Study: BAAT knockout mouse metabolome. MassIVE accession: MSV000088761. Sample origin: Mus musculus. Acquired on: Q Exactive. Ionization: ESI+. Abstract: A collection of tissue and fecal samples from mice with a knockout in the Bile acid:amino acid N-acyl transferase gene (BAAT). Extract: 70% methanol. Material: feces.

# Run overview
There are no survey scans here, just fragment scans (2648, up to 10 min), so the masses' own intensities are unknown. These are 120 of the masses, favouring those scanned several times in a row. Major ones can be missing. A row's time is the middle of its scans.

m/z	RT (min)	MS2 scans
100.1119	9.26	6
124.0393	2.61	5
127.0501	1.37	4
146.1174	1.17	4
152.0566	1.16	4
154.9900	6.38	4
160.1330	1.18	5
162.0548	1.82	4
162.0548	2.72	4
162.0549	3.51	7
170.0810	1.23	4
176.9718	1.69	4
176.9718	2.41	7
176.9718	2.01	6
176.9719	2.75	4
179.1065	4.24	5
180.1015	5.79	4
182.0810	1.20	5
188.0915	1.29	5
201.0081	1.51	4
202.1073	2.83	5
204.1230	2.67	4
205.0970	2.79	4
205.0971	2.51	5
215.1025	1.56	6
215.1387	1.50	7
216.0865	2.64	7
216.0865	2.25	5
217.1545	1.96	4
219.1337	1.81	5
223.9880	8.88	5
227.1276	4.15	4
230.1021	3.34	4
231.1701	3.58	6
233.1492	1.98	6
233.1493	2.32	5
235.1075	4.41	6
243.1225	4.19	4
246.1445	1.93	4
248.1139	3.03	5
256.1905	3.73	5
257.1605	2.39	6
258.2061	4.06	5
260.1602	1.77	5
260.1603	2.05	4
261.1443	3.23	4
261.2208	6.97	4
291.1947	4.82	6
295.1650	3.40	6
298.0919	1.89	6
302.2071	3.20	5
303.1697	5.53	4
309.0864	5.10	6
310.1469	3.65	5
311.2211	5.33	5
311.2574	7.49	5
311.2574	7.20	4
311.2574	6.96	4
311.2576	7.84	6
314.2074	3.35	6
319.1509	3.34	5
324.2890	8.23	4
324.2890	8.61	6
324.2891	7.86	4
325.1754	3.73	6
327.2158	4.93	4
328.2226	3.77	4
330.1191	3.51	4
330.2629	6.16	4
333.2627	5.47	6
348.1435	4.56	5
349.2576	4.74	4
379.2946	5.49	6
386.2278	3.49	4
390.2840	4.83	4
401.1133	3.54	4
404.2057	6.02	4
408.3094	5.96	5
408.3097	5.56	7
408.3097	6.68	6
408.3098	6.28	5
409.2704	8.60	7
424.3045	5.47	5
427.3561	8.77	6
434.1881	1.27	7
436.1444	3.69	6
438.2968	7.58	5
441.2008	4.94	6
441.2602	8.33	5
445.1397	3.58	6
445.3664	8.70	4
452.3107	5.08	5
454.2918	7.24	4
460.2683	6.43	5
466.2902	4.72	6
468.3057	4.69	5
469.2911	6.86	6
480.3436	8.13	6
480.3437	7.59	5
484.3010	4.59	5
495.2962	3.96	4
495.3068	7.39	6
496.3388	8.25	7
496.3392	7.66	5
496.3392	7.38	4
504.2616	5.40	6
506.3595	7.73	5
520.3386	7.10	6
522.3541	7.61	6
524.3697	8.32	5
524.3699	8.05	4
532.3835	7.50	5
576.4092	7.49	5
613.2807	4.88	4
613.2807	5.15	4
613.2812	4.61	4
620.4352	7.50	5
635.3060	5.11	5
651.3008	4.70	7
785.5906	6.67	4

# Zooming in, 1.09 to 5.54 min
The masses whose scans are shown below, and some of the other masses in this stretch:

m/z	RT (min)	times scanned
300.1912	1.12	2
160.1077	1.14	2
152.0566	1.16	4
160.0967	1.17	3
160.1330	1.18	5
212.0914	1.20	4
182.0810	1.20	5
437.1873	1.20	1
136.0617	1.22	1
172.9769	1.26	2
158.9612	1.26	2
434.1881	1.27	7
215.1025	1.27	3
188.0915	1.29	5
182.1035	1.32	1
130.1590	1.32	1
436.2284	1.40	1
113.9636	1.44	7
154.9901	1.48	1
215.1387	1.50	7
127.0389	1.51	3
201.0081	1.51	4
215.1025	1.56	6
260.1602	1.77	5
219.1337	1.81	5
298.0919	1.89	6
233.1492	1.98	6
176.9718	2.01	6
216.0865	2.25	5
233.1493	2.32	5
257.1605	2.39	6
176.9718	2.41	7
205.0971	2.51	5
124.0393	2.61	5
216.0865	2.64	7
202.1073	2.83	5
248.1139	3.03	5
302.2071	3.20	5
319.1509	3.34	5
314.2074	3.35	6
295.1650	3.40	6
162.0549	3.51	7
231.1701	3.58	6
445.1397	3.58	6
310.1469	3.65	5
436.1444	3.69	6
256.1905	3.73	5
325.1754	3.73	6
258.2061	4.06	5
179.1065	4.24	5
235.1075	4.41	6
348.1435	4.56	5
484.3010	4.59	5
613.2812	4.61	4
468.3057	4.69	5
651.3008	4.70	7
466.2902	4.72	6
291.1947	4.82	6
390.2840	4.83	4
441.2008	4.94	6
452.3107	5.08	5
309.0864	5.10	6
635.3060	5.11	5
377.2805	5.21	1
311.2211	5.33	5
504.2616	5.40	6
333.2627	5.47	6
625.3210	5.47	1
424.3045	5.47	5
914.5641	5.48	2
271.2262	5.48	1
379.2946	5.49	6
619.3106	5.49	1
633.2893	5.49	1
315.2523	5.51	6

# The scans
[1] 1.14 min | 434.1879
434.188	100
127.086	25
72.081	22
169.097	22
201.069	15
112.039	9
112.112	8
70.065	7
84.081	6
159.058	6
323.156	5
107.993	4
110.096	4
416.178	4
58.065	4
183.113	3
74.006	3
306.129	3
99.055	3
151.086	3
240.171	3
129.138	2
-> C17H32N5O4S2+; most likely C17H31N5O4S2 as [M+H]+. No structure assigned. (p = 0.85). Likely class: Carboxylic acids and derivatives.
Annotated peaks:
  58.065 C3H8N+
  70.065 C4H8N+
  72.081 C4H10N+
  74.006 C2H4NS+
  84.081 C5H10N+
  99.055 C4H7N2O+
  107.993 C2H6NS2+
  110.096 C7H12N+
  112.039 C5H6NO2+
  112.112 C7H14N+
  127.086 C6H11N2O+
  129.138 C7H17N2+
  151.086 C8H11N2O+
  159.058 C6H11N2OS+
  169.097 C8H13N2O2+
  183.113 C9H15N2O2+
  240.171 C12H22N3O2+
  306.129 C12H24N3O2S2+
  323.156 C12H27N4O2S2+
  416.178 C17H30N5O3S2+ loss of H2O
  434.188 precursor

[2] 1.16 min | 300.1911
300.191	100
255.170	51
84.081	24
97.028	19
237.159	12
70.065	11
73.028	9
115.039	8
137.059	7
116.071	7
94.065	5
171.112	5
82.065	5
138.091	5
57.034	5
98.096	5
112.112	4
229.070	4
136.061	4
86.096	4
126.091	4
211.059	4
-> Best ion formula, uncertain: C14H26N3O4+. (p = 0.65).
Annotated peaks:
  57.034 C3H5O+
  70.065 C4H8N+
  73.028 C3H5O2+
  82.065 C5H8N+
  84.081 C5H10N+
  86.096 C5H12N+
  94.065 C6H8N+
  97.028 C5H5O2+
  98.096 C6H12N+
  112.112 C7H14N+
  115.039 C5H7O3+
  116.071 C5H10NO2+
  126.091 C7H12NO+
  136.061 C4H10NO4+
  137.059 C8H9O2+
  138.091 C8H12NO+
  171.112 C8H15N2O2+
  237.159 C13H21N2O2+ loss of CH5NO2
  255.170 C13H23N2O3+ loss of CH3NO
  300.191 precursor

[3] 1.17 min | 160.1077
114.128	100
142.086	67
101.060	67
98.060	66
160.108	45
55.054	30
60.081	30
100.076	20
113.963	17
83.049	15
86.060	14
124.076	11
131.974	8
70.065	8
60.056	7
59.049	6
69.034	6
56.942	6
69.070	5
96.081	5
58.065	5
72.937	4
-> C6H14N3O2+; most likely C6H13N3O2 as [M+H]+. No structure assigned. (p = 0.71).
Structure candidates for C6H13N3O2 [M+H]+, most likely first:
  delta-guanidinovaleric acid, N=C(N)NCCCCC(=O)O: 0.20
  4-(diaminomethylideneamino)-2-methylbutanoic acid, CC(CCN=C(N)N)C(=O)O: 0.03
  something else: 0.77
Annotated peaks:
  55.054 C4H7+
  58.065 C3H8N+
  59.049 C3H7O+
  60.081 C3H10N+
  69.034 C4H5O+ loss of C2H9N3O
  69.070 C5H9+ loss of CH5N3O2
  70.065 C4H8N+ loss of C2H6N2O2
  83.049 C5H7O+ loss of CH7N3O
  86.060 C4H8NO+ loss of C2H6N2O
  98.060 C5H8NO+ loss of CH6N2O
  100.076 C5H10NO+ loss of CH4N2O
  101.060 C5H9O2+ loss of CH5N3
  160.108 precursor

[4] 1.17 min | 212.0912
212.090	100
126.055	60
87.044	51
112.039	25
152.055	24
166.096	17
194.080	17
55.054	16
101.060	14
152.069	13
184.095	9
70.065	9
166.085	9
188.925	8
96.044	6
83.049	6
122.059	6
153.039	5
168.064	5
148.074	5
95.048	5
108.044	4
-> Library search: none. Candidate ion formulas, none certain: C10H14NO4+ 0.92. The first would be C10H13NO4 as [M+H]+. Under C10H14NO4+: fragment formulas: 194.080 C10H12NO3+, 148.074 C9H10NO+, 126.055 C6H8NO2+, 122.059 C7H8NO+, 112.039 C5H6NO2+, 108.044 C6H6NO+, 101.060 C5H9O2+, 96.044 C5H6NO+, 95.048 C6H7O+, 87.044 C4H7O2+, 83.049 C5H7O+, 70.065 C4H8N+, 55.054 C4H7+. Neutral losses: H2O to 194.080, CO to 184.095, CH2O2 to 166.085, C2H4O2 to 152.069.

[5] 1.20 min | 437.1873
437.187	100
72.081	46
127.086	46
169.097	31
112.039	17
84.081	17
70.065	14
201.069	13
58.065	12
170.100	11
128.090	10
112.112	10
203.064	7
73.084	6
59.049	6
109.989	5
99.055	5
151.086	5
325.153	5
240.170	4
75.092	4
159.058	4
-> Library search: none. No formula scored well. By mass alone: 169.097 C8H13N2O2+, 151.086 C8H11N2O+, 127.086 C6H11N2O+, 112.112 C7H14N+, 112.039 C5H6NO2+, 99.055 C4H7N2O+, 84.081 C5H10N+, 75.092 C3H11N2+, 72.081 C4H10N+, 70.065 C4H8N+, 59.049 C3H7O+, 58.065 C3H8N+. Commonly read as 84.081 (lysine or pipecolate immonium), 70.065 (proline immonium), though other structures fit.

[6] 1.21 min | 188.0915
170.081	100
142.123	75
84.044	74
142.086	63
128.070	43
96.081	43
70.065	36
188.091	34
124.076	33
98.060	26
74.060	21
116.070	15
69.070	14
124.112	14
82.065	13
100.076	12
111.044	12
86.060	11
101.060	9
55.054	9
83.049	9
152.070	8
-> C8H14NO4+; most likely C8H13NO4 as [M+H]+. No structure assigned. (p = 0.81).
Annotated peaks:
  55.054 C4H7+
  69.070 C5H9+
  70.065 C4H8N+
  74.060 C3H8NO+
  82.065 C5H8N+
  83.049 C5H7O+
  84.044 C4H6NO+
  86.060 C4H8NO+
  96.081 C6H10N+ loss of C2H4O4
  98.060 C5H8NO+ loss of C3H6O3
  100.076 C5H10NO+ loss of C3H4O3
  101.060 C5H9O2+ loss of C3H5NO2
  111.044 C6H7O2+ loss of C2H7NO2
  116.070 C5H10NO2+ loss of C3H4O2
  124.076 C7H10NO+ loss of CH2O2 + H2O
  128.070 C6H10NO2+ loss of C2H4O2
  142.086 C7H12NO2+ loss of CH2O2
  152.070 C8H10NO2+ loss of 2 H2O
  170.081 C8H12NO3+ loss of H2O
  188.091 precursor

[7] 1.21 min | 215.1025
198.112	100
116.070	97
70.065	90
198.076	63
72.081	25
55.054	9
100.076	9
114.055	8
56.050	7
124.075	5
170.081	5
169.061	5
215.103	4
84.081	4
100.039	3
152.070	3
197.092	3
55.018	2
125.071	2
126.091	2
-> C9H15N2O4+; most likely C9H14N2O4 as [M+H]+. No structure assigned. (p = 0.95). Likely class: Carboxylic acids and derivatives.
Structure candidates for C9H14N2O4 [M+H]+, most likely first:
  NC(=O)CCC(=O)N1CCCC1C(=O)O (in silico): 0.18
  something else: 0.82
Annotated peaks:
  55.054 C4H7+
  56.050 C3H6N+
  70.065 C4H8N+
  72.081 C4H10N+
  100.076 C5H10NO+
  114.055 C5H8NO2+
  116.070 C5H10NO2+ loss of C4H5NO2
  124.075 C7H10NO+ loss of C2H5NO3
  169.061 C7H9N2O3+ loss of C2H6O
  170.081 C8H12NO3+ loss of CH3NO
  198.076 C9H12NO4+ loss of NH3
  215.103 precursor

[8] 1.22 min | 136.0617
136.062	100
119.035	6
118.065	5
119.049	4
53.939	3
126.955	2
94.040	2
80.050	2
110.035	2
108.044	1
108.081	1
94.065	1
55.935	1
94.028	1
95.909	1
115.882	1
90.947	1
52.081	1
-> Composition C5H6N5+; not identified further.

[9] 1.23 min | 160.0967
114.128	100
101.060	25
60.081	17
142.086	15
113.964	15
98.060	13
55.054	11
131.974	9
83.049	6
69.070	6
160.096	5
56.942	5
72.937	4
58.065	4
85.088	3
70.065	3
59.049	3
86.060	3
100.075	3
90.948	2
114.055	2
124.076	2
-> C7H14NO3+; most likely C7H13NO3 as [M+H]+. No structure assigned.

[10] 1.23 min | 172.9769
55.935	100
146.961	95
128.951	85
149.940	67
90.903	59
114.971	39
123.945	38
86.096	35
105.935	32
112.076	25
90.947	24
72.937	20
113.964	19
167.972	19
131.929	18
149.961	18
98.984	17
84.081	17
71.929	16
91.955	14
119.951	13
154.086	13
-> Reads as inorganic or metal-containing ion. (p = 0.80)

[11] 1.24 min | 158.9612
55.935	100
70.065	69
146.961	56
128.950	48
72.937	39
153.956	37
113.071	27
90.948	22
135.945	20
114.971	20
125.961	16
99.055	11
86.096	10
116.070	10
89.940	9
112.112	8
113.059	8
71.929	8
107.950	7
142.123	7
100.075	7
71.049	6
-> Reads as iron adduct ion (FeC3H5NO3+). (p = 0.97)

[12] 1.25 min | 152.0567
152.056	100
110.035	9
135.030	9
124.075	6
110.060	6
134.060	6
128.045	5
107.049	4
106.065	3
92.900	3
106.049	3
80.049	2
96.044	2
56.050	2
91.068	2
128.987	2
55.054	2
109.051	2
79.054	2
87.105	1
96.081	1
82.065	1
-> Composition C5H6N5O+; not identified further.

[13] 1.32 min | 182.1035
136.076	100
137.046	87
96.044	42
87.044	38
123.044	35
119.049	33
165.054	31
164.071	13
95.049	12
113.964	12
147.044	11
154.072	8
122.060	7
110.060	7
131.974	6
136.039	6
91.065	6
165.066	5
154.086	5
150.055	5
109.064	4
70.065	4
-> Best ion formula, uncertain: C7H12N5O+. Another ion of the same compound would help confirm this.

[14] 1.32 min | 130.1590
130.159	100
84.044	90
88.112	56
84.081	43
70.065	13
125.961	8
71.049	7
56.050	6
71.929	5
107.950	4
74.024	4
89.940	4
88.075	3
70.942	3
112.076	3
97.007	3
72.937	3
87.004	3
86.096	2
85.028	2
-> Best ion formula, uncertain: C8H20N+.

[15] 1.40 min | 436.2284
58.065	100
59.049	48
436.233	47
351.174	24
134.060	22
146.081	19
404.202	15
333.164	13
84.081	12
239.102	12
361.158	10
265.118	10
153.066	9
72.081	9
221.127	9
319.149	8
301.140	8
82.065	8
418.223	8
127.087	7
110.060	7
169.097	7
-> C19H30N7O5+; most likely C19H29N7O5 as [M+H]+. No structure assigned. This scan alone may not settle the call. (p = 0.81).
Structure candidates for C19H29N7O5 [M+H]+, most likely first:
  N=C(N)NCCCC(NC(=O)CNC(=O)C(Cc1ccccc1)NC(=O)CN)C(=O)O (in silico): 0.10
  something else: 0.90
Annotated peaks:
  58.065 C3H8N+
  59.049 C3H7O+
  72.081 C4H10N+
  82.065 C5H8N+
  84.081 C5H10N+
  110.060 C6H8NO+
  127.087 C6H11N2O+
  134.060 C8H8NO+
  146.081 C6H12NO3+
  153.066 C7H9N2O2+
  169.097 C8H13N2O2+
  221.127 C12H17N2O2+
  239.102 C11H15N2O4+
  265.118 C13H17N2O4+
  301.140 C14H17N6O2+
  436.233 precursor

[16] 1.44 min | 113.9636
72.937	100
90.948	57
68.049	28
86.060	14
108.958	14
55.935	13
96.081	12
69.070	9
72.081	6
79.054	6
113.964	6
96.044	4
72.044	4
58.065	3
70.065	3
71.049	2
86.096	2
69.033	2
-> Reads as iron adduct ion (FeC2H4NO+). (p = 0.97)

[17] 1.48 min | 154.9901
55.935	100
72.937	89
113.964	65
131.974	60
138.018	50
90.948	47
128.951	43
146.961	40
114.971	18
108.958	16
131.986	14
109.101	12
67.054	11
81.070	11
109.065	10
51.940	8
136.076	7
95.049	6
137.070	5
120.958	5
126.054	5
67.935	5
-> Reads as inorganic or metal-containing ion. (p = 0.80)

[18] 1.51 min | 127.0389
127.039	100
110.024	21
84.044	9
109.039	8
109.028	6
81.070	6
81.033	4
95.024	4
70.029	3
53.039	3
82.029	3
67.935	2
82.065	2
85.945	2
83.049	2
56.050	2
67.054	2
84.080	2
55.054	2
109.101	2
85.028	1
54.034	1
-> Composition C6H7O3+; not identified further.

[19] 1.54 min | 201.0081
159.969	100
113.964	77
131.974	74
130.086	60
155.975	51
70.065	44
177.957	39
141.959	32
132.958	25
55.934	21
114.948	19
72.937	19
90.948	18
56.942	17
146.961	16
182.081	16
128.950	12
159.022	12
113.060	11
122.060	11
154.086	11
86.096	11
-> Reads as inorganic or metal-containing ion. (p = 0.80)

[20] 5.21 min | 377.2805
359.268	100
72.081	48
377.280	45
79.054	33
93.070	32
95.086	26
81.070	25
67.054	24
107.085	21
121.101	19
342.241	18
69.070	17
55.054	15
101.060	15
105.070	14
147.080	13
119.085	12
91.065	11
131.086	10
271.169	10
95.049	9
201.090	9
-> Best ion formula, uncertain: C22H37N2O3+. This scan alone may not settle the call. (p = 0.79).
Annotated peaks:
  55.054 C4H7+
  67.054 C5H7+
  69.070 C5H9+
  72.081 C4H10N+
  79.054 C6H7+
  81.070 C6H9+
  93.070 C7H9+
  95.049 C6H7O+
  95.086 C7H11+
  101.060 C5H9O2+
  105.070 C8H9+
  107.085 C8H11+
  119.085 C9H11+
  121.101 C9H13+
  131.086 C10H11+
  147.080 C10H11O+
  201.090 C13H13O2+
  342.241 C22H32NO2+ loss of H2O + NH3
  359.268 C22H35N2O2+ loss of H2O
  377.280 precursor

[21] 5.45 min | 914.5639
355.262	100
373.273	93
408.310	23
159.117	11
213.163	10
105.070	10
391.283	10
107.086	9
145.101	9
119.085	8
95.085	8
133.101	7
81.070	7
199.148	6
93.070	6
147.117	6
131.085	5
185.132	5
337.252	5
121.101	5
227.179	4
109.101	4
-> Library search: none. No formula scored well. By mass alone: 159.117 C12H15+, 147.117 C11H15+, 145.101 C11H13+, 133.101 C10H13+, 131.085 C10H11+, 119.085 C9H11+, 107.086 C8H11+, 105.070 C8H9+, 95.085 C7H11+, 93.070 C7H9+, 81.070 C6H9+.

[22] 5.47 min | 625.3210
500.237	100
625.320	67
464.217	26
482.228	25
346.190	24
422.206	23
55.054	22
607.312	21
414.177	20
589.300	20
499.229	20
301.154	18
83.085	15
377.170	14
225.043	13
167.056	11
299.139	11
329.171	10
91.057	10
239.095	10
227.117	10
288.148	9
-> Best ion formula, uncertain: C33H45N4O8+. (p = 0.69).
Annotated peaks:
  55.054 C4H7+
  83.085 C6H11+
  227.117 C14H15N2O+
  299.139 C17H19N2O3+
  301.154 C17H21N2O3+
  329.171 C15H25N2O6+
  346.190 C22H24N3O+
  377.170 C19H25N2O6+
  414.177 C22H26N2O6+•
  422.206 C24H28N3O4+
  464.217 C26H30N3O5+
  482.228 C26H32N3O6+
  499.229 C26H33N3O7+•
  500.237 C26H34N3O7+
  589.300 C33H41N4O6+ loss of 2 H2O
  607.312 C33H43N4O7+ loss of H2O
  625.320 precursor

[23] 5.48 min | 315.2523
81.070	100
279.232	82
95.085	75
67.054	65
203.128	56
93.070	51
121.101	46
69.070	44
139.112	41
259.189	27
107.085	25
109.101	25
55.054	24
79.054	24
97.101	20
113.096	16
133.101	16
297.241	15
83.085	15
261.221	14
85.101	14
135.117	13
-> Tentatively the lipid FA 18:1;O2 (C18H34O4, [M+H]+). (p = 0.55).
Annotated peaks:
  55.054 C4H7+
  67.054 C5H7+
  69.070 C5H9+
  79.054 C6H7+
  81.070 C6H9+
  83.085 C6H11+
  85.101 C6H13+
  93.070 C7H9+
  95.085 C7H11+
  97.101 C7H13+
  107.085 C8H11+
  109.101 C8H13+
  113.096 C7H13O+
  121.101 C9H13+
  133.101 C10H13+
  135.117 C10H15+
  139.112 C9H15O+
  203.128 C10H19O4+
  259.189 C14H27O4+ loss of C4H8
  261.221 C18H29O+ loss of 3 H2O
  279.232 C18H31O2+ loss of 2 H2O
  297.241 C18H33O3+ loss of H2O

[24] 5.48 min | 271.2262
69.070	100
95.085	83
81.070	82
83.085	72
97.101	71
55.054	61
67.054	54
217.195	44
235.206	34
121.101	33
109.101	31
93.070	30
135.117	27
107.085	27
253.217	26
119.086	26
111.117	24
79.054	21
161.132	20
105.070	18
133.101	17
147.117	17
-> Composition C16H31O3+; not identified further. (p = 1.00).
Annotated peaks:
  55.054 C4H7+
  67.054 C5H7+
  69.070 C5H9+
  79.054 C6H7+
  81.070 C6H9+
  83.085 C6H11+
  93.070 C7H9+
  95.085 C7H11+
  97.101 C7H13+
  105.070 C8H9+
  107.085 C8H11+
  109.101 C8H13+
  111.117 C8H15+
  119.086 C9H11+
  121.101 C9H13+
  133.101 C10H13+
  135.117 C10H15+
  147.117 C11H15+
  217.195 C16H25+ loss of 3 H2O
  235.206 C16H27O+ loss of 2 H2O
  253.217 C16H29O2+ loss of H2O

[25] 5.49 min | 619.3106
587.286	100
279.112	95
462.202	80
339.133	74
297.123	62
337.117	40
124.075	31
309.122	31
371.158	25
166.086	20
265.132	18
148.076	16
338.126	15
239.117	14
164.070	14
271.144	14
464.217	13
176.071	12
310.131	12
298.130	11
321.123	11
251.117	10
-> C34H43N4O7+; most likely C34H42N4O7 as [M+H]+. No structure assigned. (p = 0.90). Likely class: Tetrapyrroles and derivatives.
Structure candidates for C34H42N4O7 [M+H]+, most likely first:
  CCC1=C(C)C(Cc2[nH]c(C3c4[nH]c(CC5NC(=O)C(C)=C5CC)c(C)c4C(=O)C3C(=O)OC)c(CCC(=O)O)c2C)NC1=O (in silico): 0.13
  something else: 0.87
Annotated peaks:
  124.075 C7H10NO+
  148.076 C9H10NO+
  164.070 C9H10NO2+
  166.086 C9H12NO2+
  176.071 C10H10NO2+
  239.117 C15H15N2O+
  251.117 C16H15N2O+
  271.144 C16H19N2O2+
  279.112 C17H15N2O2+
  297.123 C17H17N2O3+
  298.130 C17H18N2O3+•
  309.122 C18H17N2O3+
  310.131 C18H18N2O3+•
  321.123 C19H17N2O3+
  337.117 C19H17N2O4+
  338.126 C19H18N2O4+•
  339.133 C19H19N2O4+
  371.158 C20H23N2O5+
  462.202 C26H28N3O5+
  464.217 C26H30N3O5+
  587.286 C33H39N4O6+ loss of CH4O

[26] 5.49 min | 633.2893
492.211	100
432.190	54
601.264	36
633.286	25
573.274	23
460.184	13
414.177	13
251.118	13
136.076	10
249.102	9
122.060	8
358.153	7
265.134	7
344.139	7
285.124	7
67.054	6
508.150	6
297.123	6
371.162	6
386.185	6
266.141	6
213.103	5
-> C34H41N4O8+; most likely C34H40N4O8 as [M+H]+. No structure assigned. (p = 0.78).
Structure candidates for C34H40N4O8 [M+H]+, most likely first:
  C=CC1=C(C)C(CC2=NC(=C3c4[nH]c(CC5NC(=O)C(C)=C5CCO)c(C)c4C(=O)C3C(=O)OC)C(CCC(=O)O)C2C)NC1=O (in silico): 0.15
  COC(=O)C1C(=O)c2c([nH]c(Cc3[nH]c(C=O)c(C)c3CCO)c2C)C1=C1N=C(CC2NC(=O)C(C)=C2C)C(C)C1CCC(=O)O (in silico): 0.03
  something else: 0.82
Annotated peaks:
  67.054 C5H7+
  122.060 C7H8NO+
  136.076 C8H10NO+
  213.103 C13H13N2O+
  249.102 C16H13N2O+
  251.118 C16H15N2O+
  297.123 C17H17N2O3+
  344.139 C21H18N3O2+
  386.185 C24H24N3O2+
  414.177 C22H26N2O6+•
  432.190 C25H26N3O4+
  460.184 C26H26N3O5+
  492.211 C27H30N3O6+
  601.264 C33H37N4O7+ loss of CH4O
  633.286 precursor

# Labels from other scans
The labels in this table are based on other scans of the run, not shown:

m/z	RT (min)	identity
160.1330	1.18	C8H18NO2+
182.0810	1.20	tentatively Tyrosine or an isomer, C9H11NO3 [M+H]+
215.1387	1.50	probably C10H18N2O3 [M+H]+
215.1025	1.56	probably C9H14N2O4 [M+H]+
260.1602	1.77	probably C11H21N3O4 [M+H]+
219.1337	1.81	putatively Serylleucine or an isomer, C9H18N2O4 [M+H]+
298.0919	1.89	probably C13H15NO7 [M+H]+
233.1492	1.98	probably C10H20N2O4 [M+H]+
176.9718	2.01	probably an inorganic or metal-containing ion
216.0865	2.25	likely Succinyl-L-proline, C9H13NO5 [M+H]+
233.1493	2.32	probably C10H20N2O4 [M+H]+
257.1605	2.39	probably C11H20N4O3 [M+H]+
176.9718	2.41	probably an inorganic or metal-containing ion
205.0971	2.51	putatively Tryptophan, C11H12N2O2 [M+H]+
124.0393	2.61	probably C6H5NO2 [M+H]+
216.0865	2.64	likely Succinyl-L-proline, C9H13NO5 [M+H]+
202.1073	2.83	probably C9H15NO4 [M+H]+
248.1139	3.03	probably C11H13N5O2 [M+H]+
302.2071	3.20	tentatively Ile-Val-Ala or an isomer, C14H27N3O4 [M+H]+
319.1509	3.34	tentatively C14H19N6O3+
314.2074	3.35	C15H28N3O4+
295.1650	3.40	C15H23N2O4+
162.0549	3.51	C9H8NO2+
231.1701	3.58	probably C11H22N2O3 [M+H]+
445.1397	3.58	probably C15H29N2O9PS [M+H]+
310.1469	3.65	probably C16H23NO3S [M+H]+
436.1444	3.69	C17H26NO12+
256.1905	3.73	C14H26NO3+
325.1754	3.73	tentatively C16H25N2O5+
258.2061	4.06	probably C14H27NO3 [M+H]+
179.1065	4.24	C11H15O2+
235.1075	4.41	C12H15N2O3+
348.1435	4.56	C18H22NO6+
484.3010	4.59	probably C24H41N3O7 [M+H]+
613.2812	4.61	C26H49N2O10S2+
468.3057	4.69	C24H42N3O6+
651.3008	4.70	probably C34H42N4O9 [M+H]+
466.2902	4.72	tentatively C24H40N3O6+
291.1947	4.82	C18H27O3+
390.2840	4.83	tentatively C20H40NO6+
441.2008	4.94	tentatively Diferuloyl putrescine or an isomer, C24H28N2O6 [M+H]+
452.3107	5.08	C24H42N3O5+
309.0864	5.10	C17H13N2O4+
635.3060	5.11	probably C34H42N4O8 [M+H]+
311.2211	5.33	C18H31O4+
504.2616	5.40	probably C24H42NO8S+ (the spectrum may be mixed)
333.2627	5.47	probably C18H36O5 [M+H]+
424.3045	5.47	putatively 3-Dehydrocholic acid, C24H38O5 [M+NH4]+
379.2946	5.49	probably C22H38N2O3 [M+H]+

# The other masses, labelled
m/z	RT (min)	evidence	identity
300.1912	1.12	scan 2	tentatively C14H26N3O4+
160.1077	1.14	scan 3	probably C6H13N3O2 [M+H]+
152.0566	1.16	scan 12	probably C5H6N5O+
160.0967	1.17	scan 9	probably C7H13NO3 [M+H]+
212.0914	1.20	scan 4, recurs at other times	unlabelled (perhaps background, or a peak's tail)
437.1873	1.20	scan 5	unlabelled
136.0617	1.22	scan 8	probably C5H6N5+
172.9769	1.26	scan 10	probably an inorganic or metal-containing ion
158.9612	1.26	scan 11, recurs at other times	probably an iron adduct ion (perhaps background, or a peak's tail)
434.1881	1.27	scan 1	probably C17H31N5O4S2 [M+H]+
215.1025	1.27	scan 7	probably C9H14N2O4 [M+H]+
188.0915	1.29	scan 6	probably C8H13NO4 [M+H]+
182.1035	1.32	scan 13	tentatively C7H12N5O+
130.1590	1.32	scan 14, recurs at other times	tentatively C8H20N+ (perhaps background, or a peak's tail)
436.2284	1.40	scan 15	probably C19H29N7O5 [M+H]+
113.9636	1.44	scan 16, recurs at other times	probably an iron adduct ion (perhaps background, or a peak's tail)
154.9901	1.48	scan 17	probably an inorganic or metal-containing ion
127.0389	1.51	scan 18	probably C6H7O3+
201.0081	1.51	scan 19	probably an inorganic or metal-containing ion
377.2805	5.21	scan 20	tentatively C22H37N2O3+
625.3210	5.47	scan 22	tentatively C33H45N4O8+
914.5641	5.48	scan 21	unlabelled
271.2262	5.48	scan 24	C16H31O3+
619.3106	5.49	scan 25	probably C34H42N4O7 [M+H]+
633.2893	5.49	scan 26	probably C34H40N4O8 [M+H]+
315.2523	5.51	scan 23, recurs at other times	tentatively FA 18:1;O2, C18H34O4 [M+H]+ (perhaps background, or a peak's tail)